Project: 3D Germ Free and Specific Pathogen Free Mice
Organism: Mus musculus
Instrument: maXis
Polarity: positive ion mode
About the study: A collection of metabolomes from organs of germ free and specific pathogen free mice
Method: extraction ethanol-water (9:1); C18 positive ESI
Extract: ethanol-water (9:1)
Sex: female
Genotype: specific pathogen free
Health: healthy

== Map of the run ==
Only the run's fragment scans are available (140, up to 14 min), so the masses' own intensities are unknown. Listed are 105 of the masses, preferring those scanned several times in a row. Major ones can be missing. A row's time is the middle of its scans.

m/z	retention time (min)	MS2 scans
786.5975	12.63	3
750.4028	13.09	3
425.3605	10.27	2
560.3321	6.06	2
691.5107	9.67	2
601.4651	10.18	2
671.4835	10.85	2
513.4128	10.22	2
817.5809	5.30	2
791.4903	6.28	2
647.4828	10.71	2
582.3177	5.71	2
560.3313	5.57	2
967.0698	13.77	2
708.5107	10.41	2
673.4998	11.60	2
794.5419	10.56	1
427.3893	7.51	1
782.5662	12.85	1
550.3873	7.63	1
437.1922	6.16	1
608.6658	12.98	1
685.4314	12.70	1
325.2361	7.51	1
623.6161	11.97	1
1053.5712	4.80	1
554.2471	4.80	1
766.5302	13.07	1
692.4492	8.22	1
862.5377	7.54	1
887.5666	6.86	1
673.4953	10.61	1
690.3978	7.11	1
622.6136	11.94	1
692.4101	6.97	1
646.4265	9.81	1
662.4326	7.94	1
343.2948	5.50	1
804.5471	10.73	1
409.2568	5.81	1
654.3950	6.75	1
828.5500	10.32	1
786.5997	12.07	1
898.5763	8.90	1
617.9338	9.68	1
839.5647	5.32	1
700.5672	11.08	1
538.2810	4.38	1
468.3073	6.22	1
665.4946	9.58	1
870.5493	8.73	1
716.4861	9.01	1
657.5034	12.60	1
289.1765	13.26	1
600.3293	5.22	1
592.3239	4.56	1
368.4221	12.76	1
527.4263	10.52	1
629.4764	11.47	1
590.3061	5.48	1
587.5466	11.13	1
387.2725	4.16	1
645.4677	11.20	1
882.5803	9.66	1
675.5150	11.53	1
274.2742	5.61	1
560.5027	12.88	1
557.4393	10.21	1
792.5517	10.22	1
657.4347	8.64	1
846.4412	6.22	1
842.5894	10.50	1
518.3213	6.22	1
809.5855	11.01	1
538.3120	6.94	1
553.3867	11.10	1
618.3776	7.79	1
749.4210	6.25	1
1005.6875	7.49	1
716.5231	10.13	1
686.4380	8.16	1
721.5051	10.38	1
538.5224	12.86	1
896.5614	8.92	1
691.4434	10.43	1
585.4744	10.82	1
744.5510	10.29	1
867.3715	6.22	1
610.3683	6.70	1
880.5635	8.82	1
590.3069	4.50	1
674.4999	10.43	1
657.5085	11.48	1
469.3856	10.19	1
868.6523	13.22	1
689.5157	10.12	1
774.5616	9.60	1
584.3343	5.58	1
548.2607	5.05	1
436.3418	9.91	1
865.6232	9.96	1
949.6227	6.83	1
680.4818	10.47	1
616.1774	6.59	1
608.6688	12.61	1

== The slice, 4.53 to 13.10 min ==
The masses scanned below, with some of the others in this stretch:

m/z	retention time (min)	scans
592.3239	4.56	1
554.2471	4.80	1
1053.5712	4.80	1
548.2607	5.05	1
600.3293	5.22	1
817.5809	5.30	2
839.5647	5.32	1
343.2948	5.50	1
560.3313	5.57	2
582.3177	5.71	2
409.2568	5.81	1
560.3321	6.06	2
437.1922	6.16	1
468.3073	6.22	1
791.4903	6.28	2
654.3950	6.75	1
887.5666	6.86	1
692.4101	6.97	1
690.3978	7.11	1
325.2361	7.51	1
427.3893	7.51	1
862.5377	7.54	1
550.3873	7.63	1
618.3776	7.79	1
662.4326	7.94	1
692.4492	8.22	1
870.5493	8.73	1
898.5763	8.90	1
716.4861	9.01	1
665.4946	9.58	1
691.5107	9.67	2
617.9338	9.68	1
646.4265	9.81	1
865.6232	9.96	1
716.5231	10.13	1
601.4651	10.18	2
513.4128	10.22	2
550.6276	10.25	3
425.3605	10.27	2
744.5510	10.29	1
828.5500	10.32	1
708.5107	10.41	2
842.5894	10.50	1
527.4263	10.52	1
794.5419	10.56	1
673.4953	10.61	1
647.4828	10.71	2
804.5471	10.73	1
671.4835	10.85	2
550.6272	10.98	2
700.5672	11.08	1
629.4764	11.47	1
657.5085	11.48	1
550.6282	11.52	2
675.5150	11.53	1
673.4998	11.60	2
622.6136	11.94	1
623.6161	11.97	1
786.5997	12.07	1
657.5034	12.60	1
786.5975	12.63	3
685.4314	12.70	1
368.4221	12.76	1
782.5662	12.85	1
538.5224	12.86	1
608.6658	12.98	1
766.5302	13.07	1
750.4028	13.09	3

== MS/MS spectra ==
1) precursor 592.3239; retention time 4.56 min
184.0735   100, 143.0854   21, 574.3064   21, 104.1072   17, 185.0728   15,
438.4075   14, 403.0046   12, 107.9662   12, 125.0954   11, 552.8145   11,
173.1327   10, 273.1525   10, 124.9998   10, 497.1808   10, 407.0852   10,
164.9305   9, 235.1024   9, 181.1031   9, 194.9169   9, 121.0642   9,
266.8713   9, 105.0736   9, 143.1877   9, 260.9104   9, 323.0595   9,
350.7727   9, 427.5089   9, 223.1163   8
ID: Peaks explained: 143.0854 C11H11+, 104.1072 C5H14NO+. Ion formula C28H51NO10P+; adduct and structure open. Likely class: Fatty Acyls.
Structure candidates for C28H50NO10P [M+H]+, most likely first: 37% 2-(prostaglandin H2)-glycero-3-phosphocholine, CCCCCC(O)C=CC1C2CC(OO2)C1CC=CCCCC(=O)OC(CO)COP(=O)([O-])OCC[N+](C)(C)C; 33% 2-(prostaglandin E2)-glycero-3-phosphocholine, CCCCCC(O)C=CC1C(O)CC(=O)C1CC=CCCCC(=O)OC(CO)COP(=O)([O-])OCC[N+](C)(C)C; 30% other

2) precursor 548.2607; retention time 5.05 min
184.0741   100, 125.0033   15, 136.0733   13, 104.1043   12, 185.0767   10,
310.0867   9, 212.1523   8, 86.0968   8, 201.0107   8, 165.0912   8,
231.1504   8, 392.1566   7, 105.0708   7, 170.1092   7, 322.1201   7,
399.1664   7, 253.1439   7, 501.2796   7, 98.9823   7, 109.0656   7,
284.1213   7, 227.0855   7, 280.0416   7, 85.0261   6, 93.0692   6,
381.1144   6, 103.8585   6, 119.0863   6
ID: Fragments with one fitting formula: 119.0863 C9H11+, 109.0656 C7H9O+, 105.0708 C8H9+, 93.0692 C7H9+, 86.0968 C5H12N+. No formula scored well. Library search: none.

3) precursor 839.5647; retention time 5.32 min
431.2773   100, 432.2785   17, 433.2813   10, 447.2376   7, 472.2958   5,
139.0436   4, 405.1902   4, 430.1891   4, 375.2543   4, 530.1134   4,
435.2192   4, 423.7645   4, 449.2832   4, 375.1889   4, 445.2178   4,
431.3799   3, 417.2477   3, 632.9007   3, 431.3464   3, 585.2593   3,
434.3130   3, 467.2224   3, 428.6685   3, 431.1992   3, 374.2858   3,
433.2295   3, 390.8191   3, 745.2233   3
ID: Ion formula C48H80NaO10+; adduct and structure open.

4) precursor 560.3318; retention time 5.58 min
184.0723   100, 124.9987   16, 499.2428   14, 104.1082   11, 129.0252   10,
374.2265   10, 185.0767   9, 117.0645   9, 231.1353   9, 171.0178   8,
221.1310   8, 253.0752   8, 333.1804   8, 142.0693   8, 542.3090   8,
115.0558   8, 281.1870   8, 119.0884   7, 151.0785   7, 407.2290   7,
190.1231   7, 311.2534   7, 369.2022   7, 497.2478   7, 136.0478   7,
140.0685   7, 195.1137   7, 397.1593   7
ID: Best ion formula, uncertain: C28H51NO8P+. A better scan would help confirm this.

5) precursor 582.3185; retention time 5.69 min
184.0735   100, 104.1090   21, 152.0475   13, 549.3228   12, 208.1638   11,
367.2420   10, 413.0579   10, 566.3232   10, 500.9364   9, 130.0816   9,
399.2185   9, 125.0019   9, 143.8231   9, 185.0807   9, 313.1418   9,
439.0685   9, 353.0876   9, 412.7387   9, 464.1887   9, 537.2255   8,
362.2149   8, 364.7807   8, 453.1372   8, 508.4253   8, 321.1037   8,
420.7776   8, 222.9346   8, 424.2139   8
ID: Peaks explained: 399.2185 C24H31O5+, 367.2420 C28H31+, 152.0475 C4H11NO3P+. Tentatively the lipid PC 22:5;O (C30H50NO9P, [M+H-H2O]+).

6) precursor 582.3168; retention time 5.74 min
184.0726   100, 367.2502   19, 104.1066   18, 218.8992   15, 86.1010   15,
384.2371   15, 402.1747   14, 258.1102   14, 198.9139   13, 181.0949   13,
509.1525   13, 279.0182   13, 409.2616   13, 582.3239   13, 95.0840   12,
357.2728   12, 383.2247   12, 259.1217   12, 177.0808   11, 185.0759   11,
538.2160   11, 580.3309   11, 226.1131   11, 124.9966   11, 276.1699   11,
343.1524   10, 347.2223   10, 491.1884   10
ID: Tentatively the lipid PC 22:5;O (C30H50NO9P, [M+H-H2O]+). A better scan would help confirm this.

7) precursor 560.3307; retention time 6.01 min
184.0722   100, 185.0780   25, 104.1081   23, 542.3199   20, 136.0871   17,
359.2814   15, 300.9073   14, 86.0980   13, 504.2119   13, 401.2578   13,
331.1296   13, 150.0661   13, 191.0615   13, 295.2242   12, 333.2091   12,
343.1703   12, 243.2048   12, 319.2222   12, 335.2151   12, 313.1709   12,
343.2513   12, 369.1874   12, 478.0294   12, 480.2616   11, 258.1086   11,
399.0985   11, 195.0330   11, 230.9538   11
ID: Neutral losses: H2O to 542.3199. Best ion formula, uncertain: C28H51NO8P+. A better scan would help confirm this.

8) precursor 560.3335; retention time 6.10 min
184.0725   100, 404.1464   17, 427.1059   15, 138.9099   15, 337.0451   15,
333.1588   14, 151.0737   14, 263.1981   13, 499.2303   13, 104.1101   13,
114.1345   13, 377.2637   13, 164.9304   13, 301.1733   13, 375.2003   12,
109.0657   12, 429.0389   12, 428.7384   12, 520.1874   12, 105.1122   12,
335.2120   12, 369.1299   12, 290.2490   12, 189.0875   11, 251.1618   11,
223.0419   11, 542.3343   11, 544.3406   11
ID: Fragment formulas: 404.1464 C17H27NO8P+, 290.2490 C19H32NO+, 109.0657 C7H9O+. Best ion formula, uncertain: C28H51NO8P+.

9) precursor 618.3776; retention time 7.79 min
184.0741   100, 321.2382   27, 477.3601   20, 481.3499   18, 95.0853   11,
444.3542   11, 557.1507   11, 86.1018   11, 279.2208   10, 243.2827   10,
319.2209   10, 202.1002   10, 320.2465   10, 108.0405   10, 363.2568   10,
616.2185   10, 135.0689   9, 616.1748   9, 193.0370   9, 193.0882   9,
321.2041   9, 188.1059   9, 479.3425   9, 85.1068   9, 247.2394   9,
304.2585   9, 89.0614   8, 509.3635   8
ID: Neutral losses: C2H8NO4P to 477.3601. Fragments with one fitting formula: 95.0853 C7H11+. No formula scored well. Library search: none.

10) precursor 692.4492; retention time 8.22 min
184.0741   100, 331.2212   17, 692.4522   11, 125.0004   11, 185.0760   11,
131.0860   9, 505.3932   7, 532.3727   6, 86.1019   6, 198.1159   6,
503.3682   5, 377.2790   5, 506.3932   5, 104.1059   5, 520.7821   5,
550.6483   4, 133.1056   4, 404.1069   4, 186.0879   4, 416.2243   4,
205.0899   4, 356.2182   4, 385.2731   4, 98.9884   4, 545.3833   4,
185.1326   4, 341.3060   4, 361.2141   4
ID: Peaks explained: 131.0860 C10H11+, 125.0004 C2H6O4P+. Best ion formula, uncertain: C35H67NO10P+.

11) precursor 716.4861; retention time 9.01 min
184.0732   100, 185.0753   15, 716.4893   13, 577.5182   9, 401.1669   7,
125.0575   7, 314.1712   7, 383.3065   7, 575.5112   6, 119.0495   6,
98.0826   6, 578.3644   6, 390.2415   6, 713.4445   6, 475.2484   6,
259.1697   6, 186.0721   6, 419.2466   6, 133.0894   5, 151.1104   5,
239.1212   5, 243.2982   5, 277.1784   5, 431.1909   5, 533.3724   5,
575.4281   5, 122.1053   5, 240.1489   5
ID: Likely the lipid PS 32:1 (C38H72NO10P, [M+H-H2O]+).

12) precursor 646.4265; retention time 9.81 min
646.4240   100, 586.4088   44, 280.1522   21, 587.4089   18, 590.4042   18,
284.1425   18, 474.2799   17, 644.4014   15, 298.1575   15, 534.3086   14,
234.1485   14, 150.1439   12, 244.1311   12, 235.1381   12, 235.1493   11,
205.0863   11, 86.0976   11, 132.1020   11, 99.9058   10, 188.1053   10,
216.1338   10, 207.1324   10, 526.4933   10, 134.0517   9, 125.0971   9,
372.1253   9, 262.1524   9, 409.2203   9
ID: Neutral losses: C2H4O2 to 586.4088. No formula scored well. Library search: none.

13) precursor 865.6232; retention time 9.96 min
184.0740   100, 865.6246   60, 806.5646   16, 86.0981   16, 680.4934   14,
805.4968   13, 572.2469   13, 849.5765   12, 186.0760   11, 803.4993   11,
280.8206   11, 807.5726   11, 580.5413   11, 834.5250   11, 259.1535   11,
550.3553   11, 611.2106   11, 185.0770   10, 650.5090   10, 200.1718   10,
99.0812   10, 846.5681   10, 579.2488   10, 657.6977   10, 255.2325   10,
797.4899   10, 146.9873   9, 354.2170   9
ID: Fragments with one fitting formula: 99.0812 C6H11O+. No formula scored well. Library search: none.

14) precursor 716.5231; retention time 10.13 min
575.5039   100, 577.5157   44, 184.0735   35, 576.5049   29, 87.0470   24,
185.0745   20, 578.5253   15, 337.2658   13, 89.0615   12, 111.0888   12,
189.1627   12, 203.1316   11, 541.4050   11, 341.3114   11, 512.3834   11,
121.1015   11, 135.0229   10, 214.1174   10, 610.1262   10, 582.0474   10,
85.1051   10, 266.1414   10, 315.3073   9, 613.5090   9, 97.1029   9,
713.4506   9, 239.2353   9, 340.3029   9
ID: Ion formula C39H75NO8P+; adduct and structure open. Likely class: Glycerophospholipids.

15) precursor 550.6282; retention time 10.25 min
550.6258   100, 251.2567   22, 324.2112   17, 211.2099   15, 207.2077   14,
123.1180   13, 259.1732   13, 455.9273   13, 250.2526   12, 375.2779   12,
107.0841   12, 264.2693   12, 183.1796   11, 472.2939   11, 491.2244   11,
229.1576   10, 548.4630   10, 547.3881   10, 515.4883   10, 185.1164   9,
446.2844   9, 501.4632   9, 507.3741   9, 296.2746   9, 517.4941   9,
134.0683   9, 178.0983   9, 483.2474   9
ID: Best ion formula, uncertain: C38H80N+. Some main peaks are unassigned, so the spectrum may be mixed.

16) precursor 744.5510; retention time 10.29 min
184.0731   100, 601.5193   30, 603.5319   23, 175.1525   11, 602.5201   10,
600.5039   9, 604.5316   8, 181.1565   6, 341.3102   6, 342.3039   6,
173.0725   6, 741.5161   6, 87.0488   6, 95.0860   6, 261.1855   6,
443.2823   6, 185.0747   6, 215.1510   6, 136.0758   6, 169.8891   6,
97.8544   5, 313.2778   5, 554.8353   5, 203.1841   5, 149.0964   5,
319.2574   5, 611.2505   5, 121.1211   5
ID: Ion formula C41H79NO8P+; adduct and structure open. Likely class: Glycerophospholipids.

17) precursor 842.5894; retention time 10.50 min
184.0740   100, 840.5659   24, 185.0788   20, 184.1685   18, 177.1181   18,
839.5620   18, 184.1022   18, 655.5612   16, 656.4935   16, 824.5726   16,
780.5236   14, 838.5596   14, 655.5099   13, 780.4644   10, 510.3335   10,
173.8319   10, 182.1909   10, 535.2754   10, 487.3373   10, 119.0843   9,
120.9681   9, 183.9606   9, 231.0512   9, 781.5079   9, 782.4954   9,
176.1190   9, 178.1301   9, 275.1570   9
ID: Ion C46H85NO10P+, likely [M+H]+ of C46H84NO10P; structure open. Likely class: Glycerophospholipids.

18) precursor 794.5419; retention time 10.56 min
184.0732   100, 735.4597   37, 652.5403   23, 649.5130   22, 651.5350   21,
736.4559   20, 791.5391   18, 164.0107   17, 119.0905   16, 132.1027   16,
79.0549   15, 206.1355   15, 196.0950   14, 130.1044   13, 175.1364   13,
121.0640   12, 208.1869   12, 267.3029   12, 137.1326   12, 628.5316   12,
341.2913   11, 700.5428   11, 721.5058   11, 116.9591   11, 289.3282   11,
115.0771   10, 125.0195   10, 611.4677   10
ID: Fragments with one fitting formula: 137.1326 C10H17+, 132.1027 C6H14NO2+, 79.0549 C6H7+. No formula scored well. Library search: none.

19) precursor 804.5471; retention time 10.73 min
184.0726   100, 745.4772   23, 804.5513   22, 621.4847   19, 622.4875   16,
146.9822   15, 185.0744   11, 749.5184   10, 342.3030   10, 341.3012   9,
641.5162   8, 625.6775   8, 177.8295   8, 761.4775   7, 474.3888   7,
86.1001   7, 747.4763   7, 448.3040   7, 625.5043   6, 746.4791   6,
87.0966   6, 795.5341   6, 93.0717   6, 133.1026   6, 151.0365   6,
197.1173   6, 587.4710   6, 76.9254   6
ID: Neutral losses: C3H9N to 745.4772. No formula scored well. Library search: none.

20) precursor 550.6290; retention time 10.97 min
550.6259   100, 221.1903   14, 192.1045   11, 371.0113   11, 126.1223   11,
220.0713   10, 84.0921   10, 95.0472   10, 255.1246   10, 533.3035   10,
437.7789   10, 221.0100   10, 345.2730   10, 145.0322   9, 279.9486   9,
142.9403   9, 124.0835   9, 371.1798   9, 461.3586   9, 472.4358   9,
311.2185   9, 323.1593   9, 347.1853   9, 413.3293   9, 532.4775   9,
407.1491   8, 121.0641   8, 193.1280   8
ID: Best ion formula, uncertain: C38H80N+. A better scan would help confirm this.

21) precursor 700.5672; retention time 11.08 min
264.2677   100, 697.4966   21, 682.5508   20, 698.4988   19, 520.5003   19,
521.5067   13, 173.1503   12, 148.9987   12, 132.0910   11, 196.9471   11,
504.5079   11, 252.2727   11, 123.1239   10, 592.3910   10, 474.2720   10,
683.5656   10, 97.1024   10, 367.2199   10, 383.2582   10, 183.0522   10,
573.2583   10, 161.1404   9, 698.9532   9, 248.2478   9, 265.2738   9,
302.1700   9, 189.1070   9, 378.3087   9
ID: Level 3: HexCer 18:1;O2/16:0 | C40H77NO8 | [M+H]+.

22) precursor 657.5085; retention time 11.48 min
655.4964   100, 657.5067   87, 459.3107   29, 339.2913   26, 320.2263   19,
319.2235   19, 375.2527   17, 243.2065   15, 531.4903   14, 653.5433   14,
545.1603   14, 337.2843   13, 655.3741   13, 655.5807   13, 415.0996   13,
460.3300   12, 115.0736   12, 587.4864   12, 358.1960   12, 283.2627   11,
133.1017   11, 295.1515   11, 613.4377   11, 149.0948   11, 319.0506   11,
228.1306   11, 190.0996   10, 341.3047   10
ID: Best ion formula, uncertain: C39H70NaO6+. This spectrum alone may not be enough to confirm it.

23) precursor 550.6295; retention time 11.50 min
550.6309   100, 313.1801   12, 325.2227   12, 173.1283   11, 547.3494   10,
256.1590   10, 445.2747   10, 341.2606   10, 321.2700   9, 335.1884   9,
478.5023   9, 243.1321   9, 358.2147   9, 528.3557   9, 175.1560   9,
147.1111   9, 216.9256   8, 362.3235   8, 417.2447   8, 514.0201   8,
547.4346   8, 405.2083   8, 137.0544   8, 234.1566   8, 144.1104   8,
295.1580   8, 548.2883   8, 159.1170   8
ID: Best ion formula, uncertain: C38H80N+. A better scan would help confirm this.

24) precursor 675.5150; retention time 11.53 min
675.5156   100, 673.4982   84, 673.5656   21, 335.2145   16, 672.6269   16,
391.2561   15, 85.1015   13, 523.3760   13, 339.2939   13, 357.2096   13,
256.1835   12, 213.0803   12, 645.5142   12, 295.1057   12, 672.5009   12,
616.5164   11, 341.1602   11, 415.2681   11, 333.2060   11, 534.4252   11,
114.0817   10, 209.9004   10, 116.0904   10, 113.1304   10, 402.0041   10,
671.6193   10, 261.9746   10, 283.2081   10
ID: Fragments with one fitting formula: 85.1015 C6H13+. No formula scored well. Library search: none.

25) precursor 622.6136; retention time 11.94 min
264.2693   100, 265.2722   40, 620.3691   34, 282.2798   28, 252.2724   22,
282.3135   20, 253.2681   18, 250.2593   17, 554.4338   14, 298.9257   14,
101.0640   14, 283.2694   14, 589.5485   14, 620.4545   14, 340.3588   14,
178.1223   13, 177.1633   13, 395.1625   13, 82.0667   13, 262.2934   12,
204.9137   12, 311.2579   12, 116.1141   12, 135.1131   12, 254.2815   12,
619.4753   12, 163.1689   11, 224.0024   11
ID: Fragments are those of a ceramide. Mass fits Cer 18:1;O2/22:0, C40H79NO3, as [M+H]+.

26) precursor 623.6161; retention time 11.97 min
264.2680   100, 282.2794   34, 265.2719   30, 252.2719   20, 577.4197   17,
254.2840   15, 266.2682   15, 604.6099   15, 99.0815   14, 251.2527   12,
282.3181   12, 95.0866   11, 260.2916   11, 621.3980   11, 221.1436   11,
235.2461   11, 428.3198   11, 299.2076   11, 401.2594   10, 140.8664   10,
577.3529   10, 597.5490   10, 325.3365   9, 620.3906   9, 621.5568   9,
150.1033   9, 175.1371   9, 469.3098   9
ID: Best ion formula, uncertain: C40H80NO3+. The selected precursor is its M+1 isotope peak.

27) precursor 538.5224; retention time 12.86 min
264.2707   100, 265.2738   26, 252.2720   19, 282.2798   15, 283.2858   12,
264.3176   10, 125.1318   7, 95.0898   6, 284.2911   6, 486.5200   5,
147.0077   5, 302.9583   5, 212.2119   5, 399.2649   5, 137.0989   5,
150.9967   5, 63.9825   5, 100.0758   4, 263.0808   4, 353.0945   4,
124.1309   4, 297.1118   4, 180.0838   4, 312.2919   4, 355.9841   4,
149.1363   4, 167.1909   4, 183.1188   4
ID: Best ion formula, uncertain: C34H68NO3+. A better scan would help confirm this.

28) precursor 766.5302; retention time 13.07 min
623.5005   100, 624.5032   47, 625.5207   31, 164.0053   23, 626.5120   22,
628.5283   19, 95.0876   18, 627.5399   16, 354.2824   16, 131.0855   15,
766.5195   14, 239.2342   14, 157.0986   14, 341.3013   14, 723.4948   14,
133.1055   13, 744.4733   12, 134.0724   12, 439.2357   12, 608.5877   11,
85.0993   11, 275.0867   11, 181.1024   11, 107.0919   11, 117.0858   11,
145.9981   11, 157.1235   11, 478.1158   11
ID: Fragments with one fitting formula: 131.0855 C10H11+. No formula scored well. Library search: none.

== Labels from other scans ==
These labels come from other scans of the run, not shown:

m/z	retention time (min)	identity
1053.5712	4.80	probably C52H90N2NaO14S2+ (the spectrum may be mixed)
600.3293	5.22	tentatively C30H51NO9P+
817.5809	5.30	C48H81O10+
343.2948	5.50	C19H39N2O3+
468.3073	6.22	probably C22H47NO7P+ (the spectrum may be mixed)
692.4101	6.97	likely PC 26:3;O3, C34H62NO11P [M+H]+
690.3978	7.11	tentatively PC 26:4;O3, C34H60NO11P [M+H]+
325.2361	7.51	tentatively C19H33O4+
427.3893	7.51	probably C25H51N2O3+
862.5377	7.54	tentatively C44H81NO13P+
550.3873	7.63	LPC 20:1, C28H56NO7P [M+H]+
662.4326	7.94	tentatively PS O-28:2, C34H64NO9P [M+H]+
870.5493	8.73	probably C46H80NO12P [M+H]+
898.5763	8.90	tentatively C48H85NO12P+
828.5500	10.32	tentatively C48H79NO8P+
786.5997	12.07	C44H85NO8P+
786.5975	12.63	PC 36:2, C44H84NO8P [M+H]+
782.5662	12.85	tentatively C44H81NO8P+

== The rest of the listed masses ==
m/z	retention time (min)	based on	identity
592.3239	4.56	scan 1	C28H51NO10P+
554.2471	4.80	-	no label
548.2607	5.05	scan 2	no label
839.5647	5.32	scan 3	C48H80NaO10+
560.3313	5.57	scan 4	tentatively C28H51NO8P+
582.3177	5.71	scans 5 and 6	tentatively PC 22:5;O, C30H50NO9P [M+H-H2O]+
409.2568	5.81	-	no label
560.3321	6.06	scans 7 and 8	tentatively C28H51NO8P+
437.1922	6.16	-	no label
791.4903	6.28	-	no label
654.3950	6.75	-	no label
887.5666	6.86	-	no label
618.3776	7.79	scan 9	no label
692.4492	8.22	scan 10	tentatively C35H67NO10P+
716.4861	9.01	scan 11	likely PS 32:1, C38H72NO10P [M+H-H2O]+
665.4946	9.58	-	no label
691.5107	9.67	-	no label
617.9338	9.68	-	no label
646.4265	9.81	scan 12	no label
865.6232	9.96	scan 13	no label
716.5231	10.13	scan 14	C39H75NO8P+
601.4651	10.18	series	likely an ethoxylated polymer, one of a series 44.026 Da apart in neutral mass
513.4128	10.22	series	likely an ethoxylated polymer, one of a series 44.026 Da apart in neutral mass
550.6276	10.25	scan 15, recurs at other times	tentatively C38H80N+ (the spectrum may be mixed) (perhaps background, or a peak's tail)
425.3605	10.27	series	likely an ethoxylated polymer, one of a series 44.026 Da apart in neutral mass
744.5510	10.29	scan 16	C41H79NO8P+
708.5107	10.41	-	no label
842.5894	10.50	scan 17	probably C46H84NO10P [M+H]+
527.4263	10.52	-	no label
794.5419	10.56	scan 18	no label
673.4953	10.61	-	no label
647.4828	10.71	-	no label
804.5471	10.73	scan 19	no label
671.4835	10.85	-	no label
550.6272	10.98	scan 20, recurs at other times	tentatively C38H80N+ (perhaps background, or a peak's tail)
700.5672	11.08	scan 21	HexCer 18:1;O2/16:0, C40H77NO8 [M+H]+
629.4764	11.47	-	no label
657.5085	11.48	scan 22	tentatively C39H70NaO6+
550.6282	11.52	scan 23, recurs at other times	tentatively C38H80N+ (perhaps background, or a peak's tail)
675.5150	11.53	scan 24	no label
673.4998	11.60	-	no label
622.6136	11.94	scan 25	Cer 18:1;O2/22:0, C40H79NO3 [M+H]+
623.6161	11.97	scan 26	perhaps an isotope peak of C40H80NO3+
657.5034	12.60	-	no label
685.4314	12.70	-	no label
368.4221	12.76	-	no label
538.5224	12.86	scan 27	tentatively C34H68NO3+
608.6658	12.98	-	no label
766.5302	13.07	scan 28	no label
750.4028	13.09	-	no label